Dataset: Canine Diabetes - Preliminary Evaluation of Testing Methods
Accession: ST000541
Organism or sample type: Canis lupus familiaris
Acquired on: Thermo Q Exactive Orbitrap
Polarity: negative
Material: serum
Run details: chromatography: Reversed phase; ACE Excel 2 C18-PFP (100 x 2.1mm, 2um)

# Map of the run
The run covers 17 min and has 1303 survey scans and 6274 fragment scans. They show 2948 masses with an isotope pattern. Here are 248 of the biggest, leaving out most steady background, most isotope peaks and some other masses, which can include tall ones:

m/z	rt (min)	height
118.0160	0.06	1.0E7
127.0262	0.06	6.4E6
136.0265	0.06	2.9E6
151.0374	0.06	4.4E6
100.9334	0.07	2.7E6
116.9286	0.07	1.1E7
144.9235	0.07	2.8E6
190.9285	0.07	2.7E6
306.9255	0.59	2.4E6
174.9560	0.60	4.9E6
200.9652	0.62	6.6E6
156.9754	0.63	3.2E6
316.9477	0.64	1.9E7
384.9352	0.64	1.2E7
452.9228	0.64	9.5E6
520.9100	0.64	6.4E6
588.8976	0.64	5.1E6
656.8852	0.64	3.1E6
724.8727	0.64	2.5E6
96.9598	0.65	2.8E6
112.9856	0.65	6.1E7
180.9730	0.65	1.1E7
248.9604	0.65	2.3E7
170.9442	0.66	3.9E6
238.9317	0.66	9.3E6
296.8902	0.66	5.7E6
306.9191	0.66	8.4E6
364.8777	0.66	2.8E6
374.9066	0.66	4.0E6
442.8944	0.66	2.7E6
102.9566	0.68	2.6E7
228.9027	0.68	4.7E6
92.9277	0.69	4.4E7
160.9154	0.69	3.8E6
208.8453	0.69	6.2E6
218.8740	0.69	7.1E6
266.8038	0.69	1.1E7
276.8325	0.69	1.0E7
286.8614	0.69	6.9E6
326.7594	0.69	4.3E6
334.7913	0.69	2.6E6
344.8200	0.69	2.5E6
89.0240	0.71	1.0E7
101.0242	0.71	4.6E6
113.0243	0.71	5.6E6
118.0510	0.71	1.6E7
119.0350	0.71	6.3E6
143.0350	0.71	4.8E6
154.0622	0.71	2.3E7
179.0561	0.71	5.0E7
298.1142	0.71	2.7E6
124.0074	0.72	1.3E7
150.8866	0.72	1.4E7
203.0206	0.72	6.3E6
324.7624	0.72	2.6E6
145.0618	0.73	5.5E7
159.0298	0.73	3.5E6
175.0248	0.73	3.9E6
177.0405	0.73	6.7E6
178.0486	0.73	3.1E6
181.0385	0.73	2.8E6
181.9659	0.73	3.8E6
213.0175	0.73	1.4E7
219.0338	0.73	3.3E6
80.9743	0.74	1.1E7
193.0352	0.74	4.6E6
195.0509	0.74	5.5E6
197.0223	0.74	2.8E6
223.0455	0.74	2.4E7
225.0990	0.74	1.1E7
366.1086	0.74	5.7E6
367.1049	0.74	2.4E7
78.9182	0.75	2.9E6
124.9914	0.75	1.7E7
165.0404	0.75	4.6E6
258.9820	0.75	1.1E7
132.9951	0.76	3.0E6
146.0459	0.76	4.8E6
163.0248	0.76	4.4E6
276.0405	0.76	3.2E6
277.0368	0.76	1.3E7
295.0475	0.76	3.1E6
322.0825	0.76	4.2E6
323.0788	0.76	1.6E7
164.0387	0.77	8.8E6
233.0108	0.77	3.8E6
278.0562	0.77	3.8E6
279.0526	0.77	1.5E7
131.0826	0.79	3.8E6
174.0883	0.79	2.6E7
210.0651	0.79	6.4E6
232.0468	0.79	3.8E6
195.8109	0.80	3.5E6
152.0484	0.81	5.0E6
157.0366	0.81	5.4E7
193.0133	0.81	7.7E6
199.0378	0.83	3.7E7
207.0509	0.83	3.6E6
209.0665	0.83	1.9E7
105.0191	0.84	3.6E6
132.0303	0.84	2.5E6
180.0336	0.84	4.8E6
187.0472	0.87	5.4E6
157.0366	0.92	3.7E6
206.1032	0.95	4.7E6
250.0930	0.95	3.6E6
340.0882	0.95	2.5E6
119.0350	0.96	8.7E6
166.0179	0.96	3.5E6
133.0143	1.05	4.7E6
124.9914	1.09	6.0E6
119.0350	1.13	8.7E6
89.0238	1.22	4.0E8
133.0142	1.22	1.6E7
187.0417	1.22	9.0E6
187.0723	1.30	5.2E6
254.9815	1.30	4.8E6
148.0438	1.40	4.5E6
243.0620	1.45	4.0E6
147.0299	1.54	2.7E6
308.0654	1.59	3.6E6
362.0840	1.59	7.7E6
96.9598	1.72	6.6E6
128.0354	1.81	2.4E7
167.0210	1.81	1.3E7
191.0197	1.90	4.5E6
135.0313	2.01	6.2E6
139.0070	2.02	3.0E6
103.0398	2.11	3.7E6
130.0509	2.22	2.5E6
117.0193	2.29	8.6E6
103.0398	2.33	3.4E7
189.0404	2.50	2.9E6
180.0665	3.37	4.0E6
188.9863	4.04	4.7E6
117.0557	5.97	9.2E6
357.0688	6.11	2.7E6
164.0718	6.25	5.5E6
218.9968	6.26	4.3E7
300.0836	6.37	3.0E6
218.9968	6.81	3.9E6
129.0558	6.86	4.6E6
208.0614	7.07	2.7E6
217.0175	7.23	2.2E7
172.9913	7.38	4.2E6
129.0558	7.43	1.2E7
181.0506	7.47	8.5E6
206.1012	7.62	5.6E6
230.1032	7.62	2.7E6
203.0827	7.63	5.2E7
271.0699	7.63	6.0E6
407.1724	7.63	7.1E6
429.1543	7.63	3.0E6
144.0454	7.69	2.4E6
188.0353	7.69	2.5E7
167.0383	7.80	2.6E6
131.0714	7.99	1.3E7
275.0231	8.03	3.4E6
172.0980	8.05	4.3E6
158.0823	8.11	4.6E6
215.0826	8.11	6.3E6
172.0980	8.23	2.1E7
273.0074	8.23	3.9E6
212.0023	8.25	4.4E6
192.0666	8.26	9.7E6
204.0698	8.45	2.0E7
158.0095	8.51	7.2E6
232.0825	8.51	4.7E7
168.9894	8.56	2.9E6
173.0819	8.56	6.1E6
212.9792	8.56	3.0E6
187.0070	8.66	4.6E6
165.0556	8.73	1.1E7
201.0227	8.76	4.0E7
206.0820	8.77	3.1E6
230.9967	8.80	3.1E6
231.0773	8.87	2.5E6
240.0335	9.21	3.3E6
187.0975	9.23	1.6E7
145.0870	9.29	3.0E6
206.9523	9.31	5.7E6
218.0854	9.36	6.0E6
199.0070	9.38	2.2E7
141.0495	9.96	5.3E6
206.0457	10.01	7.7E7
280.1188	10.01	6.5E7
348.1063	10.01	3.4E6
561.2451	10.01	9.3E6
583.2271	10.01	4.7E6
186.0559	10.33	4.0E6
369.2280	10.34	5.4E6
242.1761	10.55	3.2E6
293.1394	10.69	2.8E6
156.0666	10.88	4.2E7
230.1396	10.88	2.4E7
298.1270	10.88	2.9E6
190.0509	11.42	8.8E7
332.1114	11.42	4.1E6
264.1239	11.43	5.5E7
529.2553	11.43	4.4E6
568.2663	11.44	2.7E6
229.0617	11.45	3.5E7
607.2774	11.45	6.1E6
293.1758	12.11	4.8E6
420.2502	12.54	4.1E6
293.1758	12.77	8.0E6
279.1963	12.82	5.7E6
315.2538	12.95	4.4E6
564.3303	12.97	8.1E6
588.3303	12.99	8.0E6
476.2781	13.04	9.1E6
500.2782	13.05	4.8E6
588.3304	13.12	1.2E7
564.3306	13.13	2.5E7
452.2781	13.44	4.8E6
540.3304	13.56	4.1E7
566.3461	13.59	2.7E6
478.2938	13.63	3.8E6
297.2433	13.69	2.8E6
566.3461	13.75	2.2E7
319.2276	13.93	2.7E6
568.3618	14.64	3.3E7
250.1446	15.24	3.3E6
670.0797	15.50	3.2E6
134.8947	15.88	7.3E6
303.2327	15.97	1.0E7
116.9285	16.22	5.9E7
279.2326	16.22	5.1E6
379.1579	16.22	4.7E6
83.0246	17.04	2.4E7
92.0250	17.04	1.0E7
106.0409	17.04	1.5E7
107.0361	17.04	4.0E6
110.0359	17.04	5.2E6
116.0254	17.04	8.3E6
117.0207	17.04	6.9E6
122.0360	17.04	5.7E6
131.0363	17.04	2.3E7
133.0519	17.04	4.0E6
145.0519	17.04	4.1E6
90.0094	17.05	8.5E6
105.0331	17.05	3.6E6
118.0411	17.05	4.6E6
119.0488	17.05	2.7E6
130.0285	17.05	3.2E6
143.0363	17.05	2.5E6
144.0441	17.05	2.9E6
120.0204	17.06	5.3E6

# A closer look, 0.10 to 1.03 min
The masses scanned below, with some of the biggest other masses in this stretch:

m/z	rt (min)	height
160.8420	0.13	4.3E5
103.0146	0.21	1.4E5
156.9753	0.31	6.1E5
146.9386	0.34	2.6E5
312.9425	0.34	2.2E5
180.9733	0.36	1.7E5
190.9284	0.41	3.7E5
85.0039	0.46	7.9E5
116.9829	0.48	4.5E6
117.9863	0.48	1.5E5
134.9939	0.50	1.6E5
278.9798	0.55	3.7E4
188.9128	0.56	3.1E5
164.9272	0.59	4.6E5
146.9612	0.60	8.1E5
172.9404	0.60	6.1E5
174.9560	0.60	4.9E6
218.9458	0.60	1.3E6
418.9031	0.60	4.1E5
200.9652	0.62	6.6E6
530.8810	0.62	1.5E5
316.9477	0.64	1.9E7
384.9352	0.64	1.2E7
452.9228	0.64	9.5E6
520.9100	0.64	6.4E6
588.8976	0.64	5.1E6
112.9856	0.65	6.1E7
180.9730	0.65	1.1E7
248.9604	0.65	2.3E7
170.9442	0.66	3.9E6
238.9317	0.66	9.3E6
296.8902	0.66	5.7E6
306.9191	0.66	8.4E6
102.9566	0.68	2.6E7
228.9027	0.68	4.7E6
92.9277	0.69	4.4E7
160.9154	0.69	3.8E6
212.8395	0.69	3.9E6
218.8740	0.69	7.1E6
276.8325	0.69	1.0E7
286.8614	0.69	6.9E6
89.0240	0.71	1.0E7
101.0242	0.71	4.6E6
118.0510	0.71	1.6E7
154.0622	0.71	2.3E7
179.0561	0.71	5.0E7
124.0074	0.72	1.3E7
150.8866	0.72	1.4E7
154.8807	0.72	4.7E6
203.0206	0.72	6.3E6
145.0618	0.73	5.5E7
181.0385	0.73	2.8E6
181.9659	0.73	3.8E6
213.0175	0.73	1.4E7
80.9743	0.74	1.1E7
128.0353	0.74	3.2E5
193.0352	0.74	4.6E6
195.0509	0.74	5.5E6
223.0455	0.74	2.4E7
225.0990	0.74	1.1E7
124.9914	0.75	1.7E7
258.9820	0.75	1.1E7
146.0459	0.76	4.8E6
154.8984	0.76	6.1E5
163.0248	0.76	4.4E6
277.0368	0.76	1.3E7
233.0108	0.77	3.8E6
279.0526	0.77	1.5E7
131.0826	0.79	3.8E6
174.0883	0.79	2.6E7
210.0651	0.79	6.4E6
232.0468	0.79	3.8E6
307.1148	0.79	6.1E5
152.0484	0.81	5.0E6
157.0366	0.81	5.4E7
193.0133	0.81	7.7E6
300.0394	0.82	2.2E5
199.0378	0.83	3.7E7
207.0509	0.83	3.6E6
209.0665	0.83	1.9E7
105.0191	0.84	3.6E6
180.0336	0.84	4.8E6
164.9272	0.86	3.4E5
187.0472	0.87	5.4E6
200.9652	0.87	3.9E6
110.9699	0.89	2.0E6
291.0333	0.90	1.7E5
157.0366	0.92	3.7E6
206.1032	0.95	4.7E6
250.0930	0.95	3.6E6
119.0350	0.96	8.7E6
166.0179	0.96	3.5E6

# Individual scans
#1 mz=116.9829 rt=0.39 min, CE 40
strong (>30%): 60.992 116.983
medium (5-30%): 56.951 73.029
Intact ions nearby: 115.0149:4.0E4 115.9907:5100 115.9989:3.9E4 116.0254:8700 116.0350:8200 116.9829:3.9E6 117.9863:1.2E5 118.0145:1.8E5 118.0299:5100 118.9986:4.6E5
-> Likely formula C3H2O5 ([M-H]-, ion C3HO5-). (p = 0.78).
Chance of each structure for C3H2O5 [M-H]-:
Mesoxalic acid, O=C(O)C(=O)C(=O)O 13%
none of these 87%
Assigned peaks:
60.992: CHO3- loss of C2O2
116.983: C3HO5- precursor

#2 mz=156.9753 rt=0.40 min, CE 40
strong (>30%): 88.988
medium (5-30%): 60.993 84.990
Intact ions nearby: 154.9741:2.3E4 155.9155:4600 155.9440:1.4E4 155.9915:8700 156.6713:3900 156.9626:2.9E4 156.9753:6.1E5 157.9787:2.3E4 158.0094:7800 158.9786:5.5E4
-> Probably not a sample metabolite as such: magnesium adduct ion, MgC5H2O3Na-. (p = 0.51)

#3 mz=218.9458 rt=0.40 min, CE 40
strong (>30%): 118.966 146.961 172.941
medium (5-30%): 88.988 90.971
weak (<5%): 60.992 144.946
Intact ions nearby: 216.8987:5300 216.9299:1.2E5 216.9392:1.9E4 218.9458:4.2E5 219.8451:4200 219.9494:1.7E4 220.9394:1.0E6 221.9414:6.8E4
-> Reads as inorganic or metal-containing ion. (p = 0.80)

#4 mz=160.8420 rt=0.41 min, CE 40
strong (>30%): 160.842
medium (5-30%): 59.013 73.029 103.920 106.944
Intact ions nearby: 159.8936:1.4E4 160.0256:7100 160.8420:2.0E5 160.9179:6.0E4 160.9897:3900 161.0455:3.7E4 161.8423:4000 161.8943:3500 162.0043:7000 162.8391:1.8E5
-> Reads as inorganic or metal-containing ion. This scan alone may not settle the call. (p = 0.78)

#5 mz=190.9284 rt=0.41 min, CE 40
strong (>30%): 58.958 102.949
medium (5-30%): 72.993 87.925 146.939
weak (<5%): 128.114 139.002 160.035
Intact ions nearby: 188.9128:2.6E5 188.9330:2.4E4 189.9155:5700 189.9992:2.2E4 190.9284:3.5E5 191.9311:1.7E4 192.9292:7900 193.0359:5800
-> Reads as inorganic or metal-containing ion. (p = 0.80)

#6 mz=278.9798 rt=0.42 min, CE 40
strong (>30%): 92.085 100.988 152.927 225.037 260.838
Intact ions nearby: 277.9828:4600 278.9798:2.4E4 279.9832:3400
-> Reads as inorganic or metal-containing ion. (p = 0.65)

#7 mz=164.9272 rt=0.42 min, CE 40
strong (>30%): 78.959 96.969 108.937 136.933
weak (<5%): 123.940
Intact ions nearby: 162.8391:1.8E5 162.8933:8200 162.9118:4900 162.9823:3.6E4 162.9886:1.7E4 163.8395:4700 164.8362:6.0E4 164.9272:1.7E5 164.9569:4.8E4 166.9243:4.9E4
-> Reads as inorganic or metal-containing ion. (p = 0.80)

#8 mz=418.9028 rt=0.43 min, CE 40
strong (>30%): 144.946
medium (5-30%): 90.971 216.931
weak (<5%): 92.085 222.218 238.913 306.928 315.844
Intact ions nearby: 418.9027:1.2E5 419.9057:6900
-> Reads as inorganic or metal-containing ion. (p = 0.80)

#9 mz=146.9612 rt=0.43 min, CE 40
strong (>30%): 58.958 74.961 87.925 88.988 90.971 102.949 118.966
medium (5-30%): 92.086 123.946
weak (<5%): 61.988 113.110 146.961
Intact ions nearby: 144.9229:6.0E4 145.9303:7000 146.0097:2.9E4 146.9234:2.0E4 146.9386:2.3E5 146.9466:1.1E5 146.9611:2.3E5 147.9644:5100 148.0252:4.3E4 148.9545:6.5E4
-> Reads as inorganic or metal-containing ion. (p = 0.80) The spectrum may be mixed.

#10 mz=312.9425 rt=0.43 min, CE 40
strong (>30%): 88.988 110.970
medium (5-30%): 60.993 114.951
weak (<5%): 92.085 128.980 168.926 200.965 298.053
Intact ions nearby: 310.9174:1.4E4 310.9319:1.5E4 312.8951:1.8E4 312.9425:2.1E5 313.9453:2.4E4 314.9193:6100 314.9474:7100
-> Reads as inorganic or metal-containing ion. (p = 0.80)

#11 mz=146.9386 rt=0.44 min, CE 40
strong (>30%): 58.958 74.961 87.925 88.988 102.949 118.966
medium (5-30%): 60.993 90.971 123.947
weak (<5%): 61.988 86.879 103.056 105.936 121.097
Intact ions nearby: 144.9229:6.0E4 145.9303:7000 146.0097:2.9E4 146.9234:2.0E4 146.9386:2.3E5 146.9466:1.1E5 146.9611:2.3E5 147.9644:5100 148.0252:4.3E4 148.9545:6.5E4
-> Reads as inorganic or metal-containing ion. (p = 0.80) The spectrum may be mixed.

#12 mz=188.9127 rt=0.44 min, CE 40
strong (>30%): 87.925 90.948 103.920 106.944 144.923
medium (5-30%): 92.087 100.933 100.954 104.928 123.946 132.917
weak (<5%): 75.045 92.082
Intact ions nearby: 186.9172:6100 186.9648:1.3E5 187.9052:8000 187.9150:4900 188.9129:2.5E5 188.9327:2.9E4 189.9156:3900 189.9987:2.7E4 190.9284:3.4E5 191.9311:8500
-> Reads as inorganic or metal-containing ion. (p = 0.80)

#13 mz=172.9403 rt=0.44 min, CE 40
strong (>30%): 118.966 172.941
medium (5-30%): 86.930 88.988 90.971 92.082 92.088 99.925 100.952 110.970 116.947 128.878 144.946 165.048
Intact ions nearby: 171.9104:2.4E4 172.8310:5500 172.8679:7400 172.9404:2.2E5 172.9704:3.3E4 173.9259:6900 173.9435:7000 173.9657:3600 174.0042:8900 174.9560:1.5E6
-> Reads as inorganic or metal-containing ion. (p = 0.80)

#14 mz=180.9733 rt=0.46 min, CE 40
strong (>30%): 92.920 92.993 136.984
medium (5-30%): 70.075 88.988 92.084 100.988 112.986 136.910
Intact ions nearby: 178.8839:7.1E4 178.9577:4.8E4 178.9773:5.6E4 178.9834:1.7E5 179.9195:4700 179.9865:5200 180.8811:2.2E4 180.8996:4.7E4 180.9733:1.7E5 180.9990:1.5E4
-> Reads as inorganic or metal-containing ion. (p = 0.80)

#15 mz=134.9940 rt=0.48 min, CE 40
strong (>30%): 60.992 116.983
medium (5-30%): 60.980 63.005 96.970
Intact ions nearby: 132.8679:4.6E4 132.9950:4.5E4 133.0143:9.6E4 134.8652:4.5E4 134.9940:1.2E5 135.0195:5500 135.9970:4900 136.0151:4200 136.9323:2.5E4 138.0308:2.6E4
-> Tentative composition C3H3O6-. (p = 0.51).
Assigned peaks:
60.992: CHO3- loss of C2H2O3
116.983: C3HO5- loss of H2O

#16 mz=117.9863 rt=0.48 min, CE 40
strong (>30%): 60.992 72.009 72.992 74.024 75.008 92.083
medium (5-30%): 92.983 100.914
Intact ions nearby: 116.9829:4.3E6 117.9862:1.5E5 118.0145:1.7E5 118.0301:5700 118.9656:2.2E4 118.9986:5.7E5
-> Ion formula C3HO5-; adduct and structure open. What was isolated is the M+1 isotope of that ion. The spectrum may be mixed.

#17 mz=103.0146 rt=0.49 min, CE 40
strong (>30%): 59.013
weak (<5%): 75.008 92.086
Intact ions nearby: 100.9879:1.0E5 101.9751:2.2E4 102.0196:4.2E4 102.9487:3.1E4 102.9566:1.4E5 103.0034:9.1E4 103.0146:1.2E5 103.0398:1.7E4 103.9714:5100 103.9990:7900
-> Tentative composition C2H3N2O3-. Another ion of the same compound would help confirm this. The spectrum may be mixed.

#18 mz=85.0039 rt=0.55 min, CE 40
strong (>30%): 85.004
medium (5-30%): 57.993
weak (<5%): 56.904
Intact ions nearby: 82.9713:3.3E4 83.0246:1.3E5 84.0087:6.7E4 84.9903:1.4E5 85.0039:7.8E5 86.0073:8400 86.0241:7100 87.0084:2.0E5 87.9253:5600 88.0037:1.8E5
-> Likely formula C2H2N2O2 ([M-H]-, ion C2HN2O2-). (p = 0.93).
Assigned peaks:
57.993: CNO2- loss of HCN
85.004: C2HN2O2- precursor

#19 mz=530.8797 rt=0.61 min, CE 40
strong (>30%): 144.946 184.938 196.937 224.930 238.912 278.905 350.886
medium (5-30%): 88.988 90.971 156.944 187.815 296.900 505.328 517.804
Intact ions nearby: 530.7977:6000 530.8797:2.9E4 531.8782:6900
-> Reads as inorganic or metal-containing ion. (p = 0.65)

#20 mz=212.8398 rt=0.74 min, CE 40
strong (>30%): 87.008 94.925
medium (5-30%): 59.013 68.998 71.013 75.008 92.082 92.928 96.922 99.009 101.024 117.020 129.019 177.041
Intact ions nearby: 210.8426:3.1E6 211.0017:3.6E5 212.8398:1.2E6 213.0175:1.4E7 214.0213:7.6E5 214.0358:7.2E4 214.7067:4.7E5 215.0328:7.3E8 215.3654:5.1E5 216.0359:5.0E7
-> No formula scored well. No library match. The spectrum may be mixed.

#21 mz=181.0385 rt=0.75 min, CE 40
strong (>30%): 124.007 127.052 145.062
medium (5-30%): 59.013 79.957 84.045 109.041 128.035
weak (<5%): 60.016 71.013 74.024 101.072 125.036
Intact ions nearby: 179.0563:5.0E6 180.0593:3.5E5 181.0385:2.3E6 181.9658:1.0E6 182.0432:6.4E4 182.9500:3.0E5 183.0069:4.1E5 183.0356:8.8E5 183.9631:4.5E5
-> Tentatively Glutamine, NC(=O)CCC(N)C(=O)O or a related isomer (C5H10N2O3, [M+Cl]-). (p = 0.60).
Chance of each structure for C5H10N2O3 [M+Cl]-:
Glutamine, NC(=O)CCC(N)C(=O)O 39%
none of these 61%
Assigned peaks:
59.013: C2H3O2-
74.024: C2H4NO2-
84.045: C4H6NO- loss of CH4ClNO2
101.072: C4H9N2O- loss of CHClO2
109.041: C5H5N2O-
127.052: C5H7N2O2-
145.062: C5H9N2O3- loss of HCl

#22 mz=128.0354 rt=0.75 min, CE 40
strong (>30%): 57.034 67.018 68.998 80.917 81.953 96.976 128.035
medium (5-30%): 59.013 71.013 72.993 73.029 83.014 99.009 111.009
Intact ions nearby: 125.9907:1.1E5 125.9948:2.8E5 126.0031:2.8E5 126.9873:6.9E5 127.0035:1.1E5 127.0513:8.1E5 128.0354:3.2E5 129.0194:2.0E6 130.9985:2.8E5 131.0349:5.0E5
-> Tentative composition C5H6NO3-. (p = 0.88).
Assigned peaks:
57.034: C3H5O- loss of C2HNO2
59.013: C2H3O2- loss of C3H3NO
67.018: C4H3O- loss of CH3NO2
68.998: C3HO2- loss of C2H5NO
71.013: C3H3O2- loss of C2H3NO
72.993: C2HO3- loss of C3H5N
73.029: C3H5O2- loss of C2HNO
83.014: C4H3O2- loss of CH3NO
99.009: C4H3O3- loss of CH3N
111.009: C5H3O3- loss of NH3
128.035: C5H6NO3- precursor

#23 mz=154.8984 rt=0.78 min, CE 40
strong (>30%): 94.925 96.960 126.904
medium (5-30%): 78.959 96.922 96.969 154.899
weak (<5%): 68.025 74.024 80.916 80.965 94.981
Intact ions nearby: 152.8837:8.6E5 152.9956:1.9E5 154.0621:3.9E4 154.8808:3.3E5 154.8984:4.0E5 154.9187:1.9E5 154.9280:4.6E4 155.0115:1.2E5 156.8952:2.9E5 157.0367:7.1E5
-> Reads as inorganic or metal-containing ion. (p = 0.80) The spectrum may be mixed.

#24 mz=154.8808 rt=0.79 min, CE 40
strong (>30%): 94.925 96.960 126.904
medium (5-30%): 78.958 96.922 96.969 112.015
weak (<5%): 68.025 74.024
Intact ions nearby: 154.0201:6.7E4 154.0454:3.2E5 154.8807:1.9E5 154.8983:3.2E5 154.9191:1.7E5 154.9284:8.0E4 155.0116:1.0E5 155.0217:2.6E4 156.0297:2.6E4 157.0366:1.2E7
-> Reads as inorganic or metal-containing ion. (p = 0.80) The spectrum may be mixed.

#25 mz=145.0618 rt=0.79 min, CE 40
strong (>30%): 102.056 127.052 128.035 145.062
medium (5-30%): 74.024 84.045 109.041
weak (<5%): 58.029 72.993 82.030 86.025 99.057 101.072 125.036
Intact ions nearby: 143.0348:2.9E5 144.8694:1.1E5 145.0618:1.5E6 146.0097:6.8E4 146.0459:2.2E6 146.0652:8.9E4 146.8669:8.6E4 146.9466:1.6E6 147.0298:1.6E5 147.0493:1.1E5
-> Elutes with scan 21, and the two masses fit one molecule, C5H10N2O3, as [M+Cl]- there and [M-H]- here. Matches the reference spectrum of Glutamine. Formula C5H10N2O3, ion [M-H]-, structure N=C(O)CCC(N)C(=O)O.
Assigned peaks:
58.029: C2H4NO- loss of C3H5NO2
72.993: C2HO3- loss of C3H8N2
74.024: C2H4NO2- glycinate
82.030: C4H4NO- loss of CH5NO2
84.045: C4H6NO- loss of CH3NO2
86.025: C3H4NO2- loss of C2H5NO
99.057: C4H7N2O- loss of CH2O2
101.072: C4H9N2O- loss of CO2
102.056: C4H8NO2- loss of HNCO
109.041: C5H5N2O- loss of 2 H2O
127.052: C5H7N2O2- loss of H2O
128.035: C5H6NO3- loss of NH3
145.062: C5H9N2O3- precursor

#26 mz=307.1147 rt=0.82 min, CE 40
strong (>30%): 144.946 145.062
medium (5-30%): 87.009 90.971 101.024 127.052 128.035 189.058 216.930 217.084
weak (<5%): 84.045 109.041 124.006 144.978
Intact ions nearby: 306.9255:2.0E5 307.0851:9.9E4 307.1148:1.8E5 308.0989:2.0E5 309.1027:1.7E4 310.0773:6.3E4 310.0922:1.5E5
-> Tentative composition C11H19N2O8-. This spectrum alone may not be enough to confirm it. Some main peaks are unassigned, so the spectrum may be mixed. The spectrum may be mixed.

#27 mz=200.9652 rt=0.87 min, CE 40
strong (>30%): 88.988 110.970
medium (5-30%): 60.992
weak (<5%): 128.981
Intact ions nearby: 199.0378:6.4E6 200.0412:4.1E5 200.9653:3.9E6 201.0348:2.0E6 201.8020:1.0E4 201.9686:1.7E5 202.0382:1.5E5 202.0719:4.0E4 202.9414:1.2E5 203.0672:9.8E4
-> Reads as inorganic or metal-containing ion. (p = 0.80)

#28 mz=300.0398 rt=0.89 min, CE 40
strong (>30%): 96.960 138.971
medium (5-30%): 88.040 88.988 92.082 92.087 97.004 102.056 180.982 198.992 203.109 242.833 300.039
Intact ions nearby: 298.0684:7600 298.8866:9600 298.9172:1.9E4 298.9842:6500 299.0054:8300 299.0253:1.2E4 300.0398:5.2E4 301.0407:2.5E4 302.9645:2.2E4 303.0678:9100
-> Losses from the precursor: C8H13NO5 to 96.960. No formula scored well. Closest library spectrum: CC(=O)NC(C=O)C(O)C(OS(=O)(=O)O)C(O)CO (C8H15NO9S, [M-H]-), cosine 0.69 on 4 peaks; too weak to name it.

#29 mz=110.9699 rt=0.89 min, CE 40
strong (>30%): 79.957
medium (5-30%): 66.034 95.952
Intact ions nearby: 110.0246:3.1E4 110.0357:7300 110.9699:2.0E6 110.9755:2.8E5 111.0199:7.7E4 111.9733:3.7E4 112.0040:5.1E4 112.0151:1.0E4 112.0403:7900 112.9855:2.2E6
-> Reads as inorganic or metal-containing ion. (p = 0.80)

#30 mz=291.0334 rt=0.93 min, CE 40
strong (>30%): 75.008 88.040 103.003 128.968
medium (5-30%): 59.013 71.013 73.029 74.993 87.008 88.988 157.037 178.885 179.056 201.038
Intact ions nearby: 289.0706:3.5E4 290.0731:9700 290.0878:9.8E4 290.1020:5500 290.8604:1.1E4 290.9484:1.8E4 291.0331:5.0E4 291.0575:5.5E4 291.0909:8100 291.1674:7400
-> Ion formula C8H10F3O8-; adduct and structure open. Another ion of the same compound would help confirm this. Some main peaks are unassigned, so the spectrum may be mixed. The spectrum may be mixed.

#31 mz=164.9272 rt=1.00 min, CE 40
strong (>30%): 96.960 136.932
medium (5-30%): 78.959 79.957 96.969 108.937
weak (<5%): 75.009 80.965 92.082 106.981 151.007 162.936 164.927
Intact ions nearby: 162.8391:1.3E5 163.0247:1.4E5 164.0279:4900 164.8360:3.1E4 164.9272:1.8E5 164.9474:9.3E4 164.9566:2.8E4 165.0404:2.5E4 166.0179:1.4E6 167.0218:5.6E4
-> Reads as inorganic or metal-containing ion. (p = 0.80)

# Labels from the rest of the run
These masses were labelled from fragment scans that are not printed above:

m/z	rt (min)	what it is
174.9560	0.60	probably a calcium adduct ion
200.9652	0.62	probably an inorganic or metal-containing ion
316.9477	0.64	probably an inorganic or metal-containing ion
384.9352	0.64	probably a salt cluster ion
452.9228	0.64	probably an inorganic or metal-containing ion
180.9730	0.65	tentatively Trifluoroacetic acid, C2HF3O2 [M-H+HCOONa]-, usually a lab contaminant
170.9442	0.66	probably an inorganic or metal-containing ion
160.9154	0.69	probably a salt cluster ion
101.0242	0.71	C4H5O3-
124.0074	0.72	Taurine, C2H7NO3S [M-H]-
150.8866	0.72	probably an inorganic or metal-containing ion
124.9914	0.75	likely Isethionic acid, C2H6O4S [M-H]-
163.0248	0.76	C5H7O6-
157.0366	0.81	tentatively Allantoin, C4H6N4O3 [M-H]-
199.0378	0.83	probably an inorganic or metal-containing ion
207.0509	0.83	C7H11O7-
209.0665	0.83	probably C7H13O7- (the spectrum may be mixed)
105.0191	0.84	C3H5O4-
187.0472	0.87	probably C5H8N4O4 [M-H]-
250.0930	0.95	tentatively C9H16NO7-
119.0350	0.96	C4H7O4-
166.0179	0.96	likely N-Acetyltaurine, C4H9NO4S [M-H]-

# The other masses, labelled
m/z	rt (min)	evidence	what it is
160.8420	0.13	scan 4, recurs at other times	probably an inorganic or metal-containing ion (perhaps background, or a peak's tail)
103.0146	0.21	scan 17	tentatively C2H3N2O3- (the spectrum may be mixed)
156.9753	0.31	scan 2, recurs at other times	probably a magnesium adduct ion (perhaps background, or a peak's tail)
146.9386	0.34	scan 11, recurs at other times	probably an inorganic or metal-containing ion (perhaps background, or a peak's tail)
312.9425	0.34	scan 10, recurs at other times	probably an inorganic or metal-containing ion (perhaps background, or a peak's tail)
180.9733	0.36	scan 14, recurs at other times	probably an inorganic or metal-containing ion (perhaps background, or a peak's tail)
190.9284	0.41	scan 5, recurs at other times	probably an inorganic or metal-containing ion (perhaps background, or a peak's tail)
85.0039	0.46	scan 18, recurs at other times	probably C2H2N2O2 [M-H]- (perhaps background, or a peak's tail)
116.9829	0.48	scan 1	probably C3H2O5 [M-H]-
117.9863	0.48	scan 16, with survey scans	probably an isotope peak of 116.9829
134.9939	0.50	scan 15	tentatively C3H3O6-
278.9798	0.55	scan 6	probably an inorganic or metal-containing ion
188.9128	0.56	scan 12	probably an inorganic or metal-containing ion
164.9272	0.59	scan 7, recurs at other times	probably an inorganic or metal-containing ion (perhaps background, or a peak's tail)
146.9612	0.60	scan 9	probably an inorganic or metal-containing ion
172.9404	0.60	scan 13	probably an inorganic or metal-containing ion
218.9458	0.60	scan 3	probably an inorganic or metal-containing ion
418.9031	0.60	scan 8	probably an inorganic or metal-containing ion
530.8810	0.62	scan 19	probably an inorganic or metal-containing ion
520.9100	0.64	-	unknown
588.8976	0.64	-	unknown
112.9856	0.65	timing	probably [M-H]- of the molecule that gives 180.9730 (tentatively Trifluoroacetic acid), usually a lab contaminant
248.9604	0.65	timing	probably [2M+Na-2H]- of the molecule that gives 180.9730 (tentatively Trifluoroacetic acid), usually a lab contaminant
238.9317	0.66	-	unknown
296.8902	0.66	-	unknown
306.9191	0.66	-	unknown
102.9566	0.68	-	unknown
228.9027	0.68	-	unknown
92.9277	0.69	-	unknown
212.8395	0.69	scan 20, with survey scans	probably an isotope peak of 210.8424
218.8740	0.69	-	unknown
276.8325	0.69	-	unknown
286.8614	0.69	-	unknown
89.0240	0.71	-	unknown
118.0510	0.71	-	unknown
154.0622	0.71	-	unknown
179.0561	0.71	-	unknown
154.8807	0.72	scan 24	probably an inorganic or metal-containing ion
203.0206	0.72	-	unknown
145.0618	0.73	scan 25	putatively Glutamine, C5H10N2O3 [M-H]-
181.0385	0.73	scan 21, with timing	probably [M+Cl]- of the molecule that gives 145.0618 (putatively Glutamine)
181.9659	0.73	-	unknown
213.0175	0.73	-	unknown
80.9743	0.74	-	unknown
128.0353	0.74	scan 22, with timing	C5H6NO3-, probably an in-source fragment of the molecule that gives 145.0618 (putatively Glutamine)
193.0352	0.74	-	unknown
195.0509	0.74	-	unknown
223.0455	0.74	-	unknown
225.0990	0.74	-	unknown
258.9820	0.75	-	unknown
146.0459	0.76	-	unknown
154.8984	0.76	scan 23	probably an inorganic or metal-containing ion
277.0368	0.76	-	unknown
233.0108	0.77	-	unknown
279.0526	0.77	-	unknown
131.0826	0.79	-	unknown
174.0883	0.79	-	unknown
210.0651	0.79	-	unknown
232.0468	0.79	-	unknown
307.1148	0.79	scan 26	tentatively C11H19N2O8- (the spectrum may be mixed)
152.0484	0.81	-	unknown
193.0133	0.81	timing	probably [M+Cl]- of the molecule that gives 157.0366 (tentatively Allantoin)
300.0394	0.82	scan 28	unknown
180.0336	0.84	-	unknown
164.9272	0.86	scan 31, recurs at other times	probably an inorganic or metal-containing ion (perhaps background, or a peak's tail)
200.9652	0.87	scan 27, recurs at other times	probably an inorganic or metal-containing ion (perhaps background, or a peak's tail)
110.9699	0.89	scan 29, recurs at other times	probably an inorganic or metal-containing ion (perhaps background, or a peak's tail)
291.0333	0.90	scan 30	probably C8H10F3O8- (the spectrum may be mixed)
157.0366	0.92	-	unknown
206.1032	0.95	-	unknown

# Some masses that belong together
- At 0.65 min, 3 masses probably come from one molecule, tentatively Trifluoroacetic acid (C2HF3O2), usually a lab contaminant: 180.9730 [M-H+HCOONa]-, 112.9856 [M-H]- and 248.9604 [2M+Na-2H]-.
- At 0.73 min, 3 masses probably come from one molecule, putatively Glutamine (C5H10N2O3): 145.0618 [M-H]-, 181.0385 [M+Cl]- and 128.0353 fragment.
- At 0.81 min, 2 masses probably come from one molecule, tentatively Allantoin (C4H6N4O3): 157.0366 [M-H]- and 193.0133 [M+Cl]-.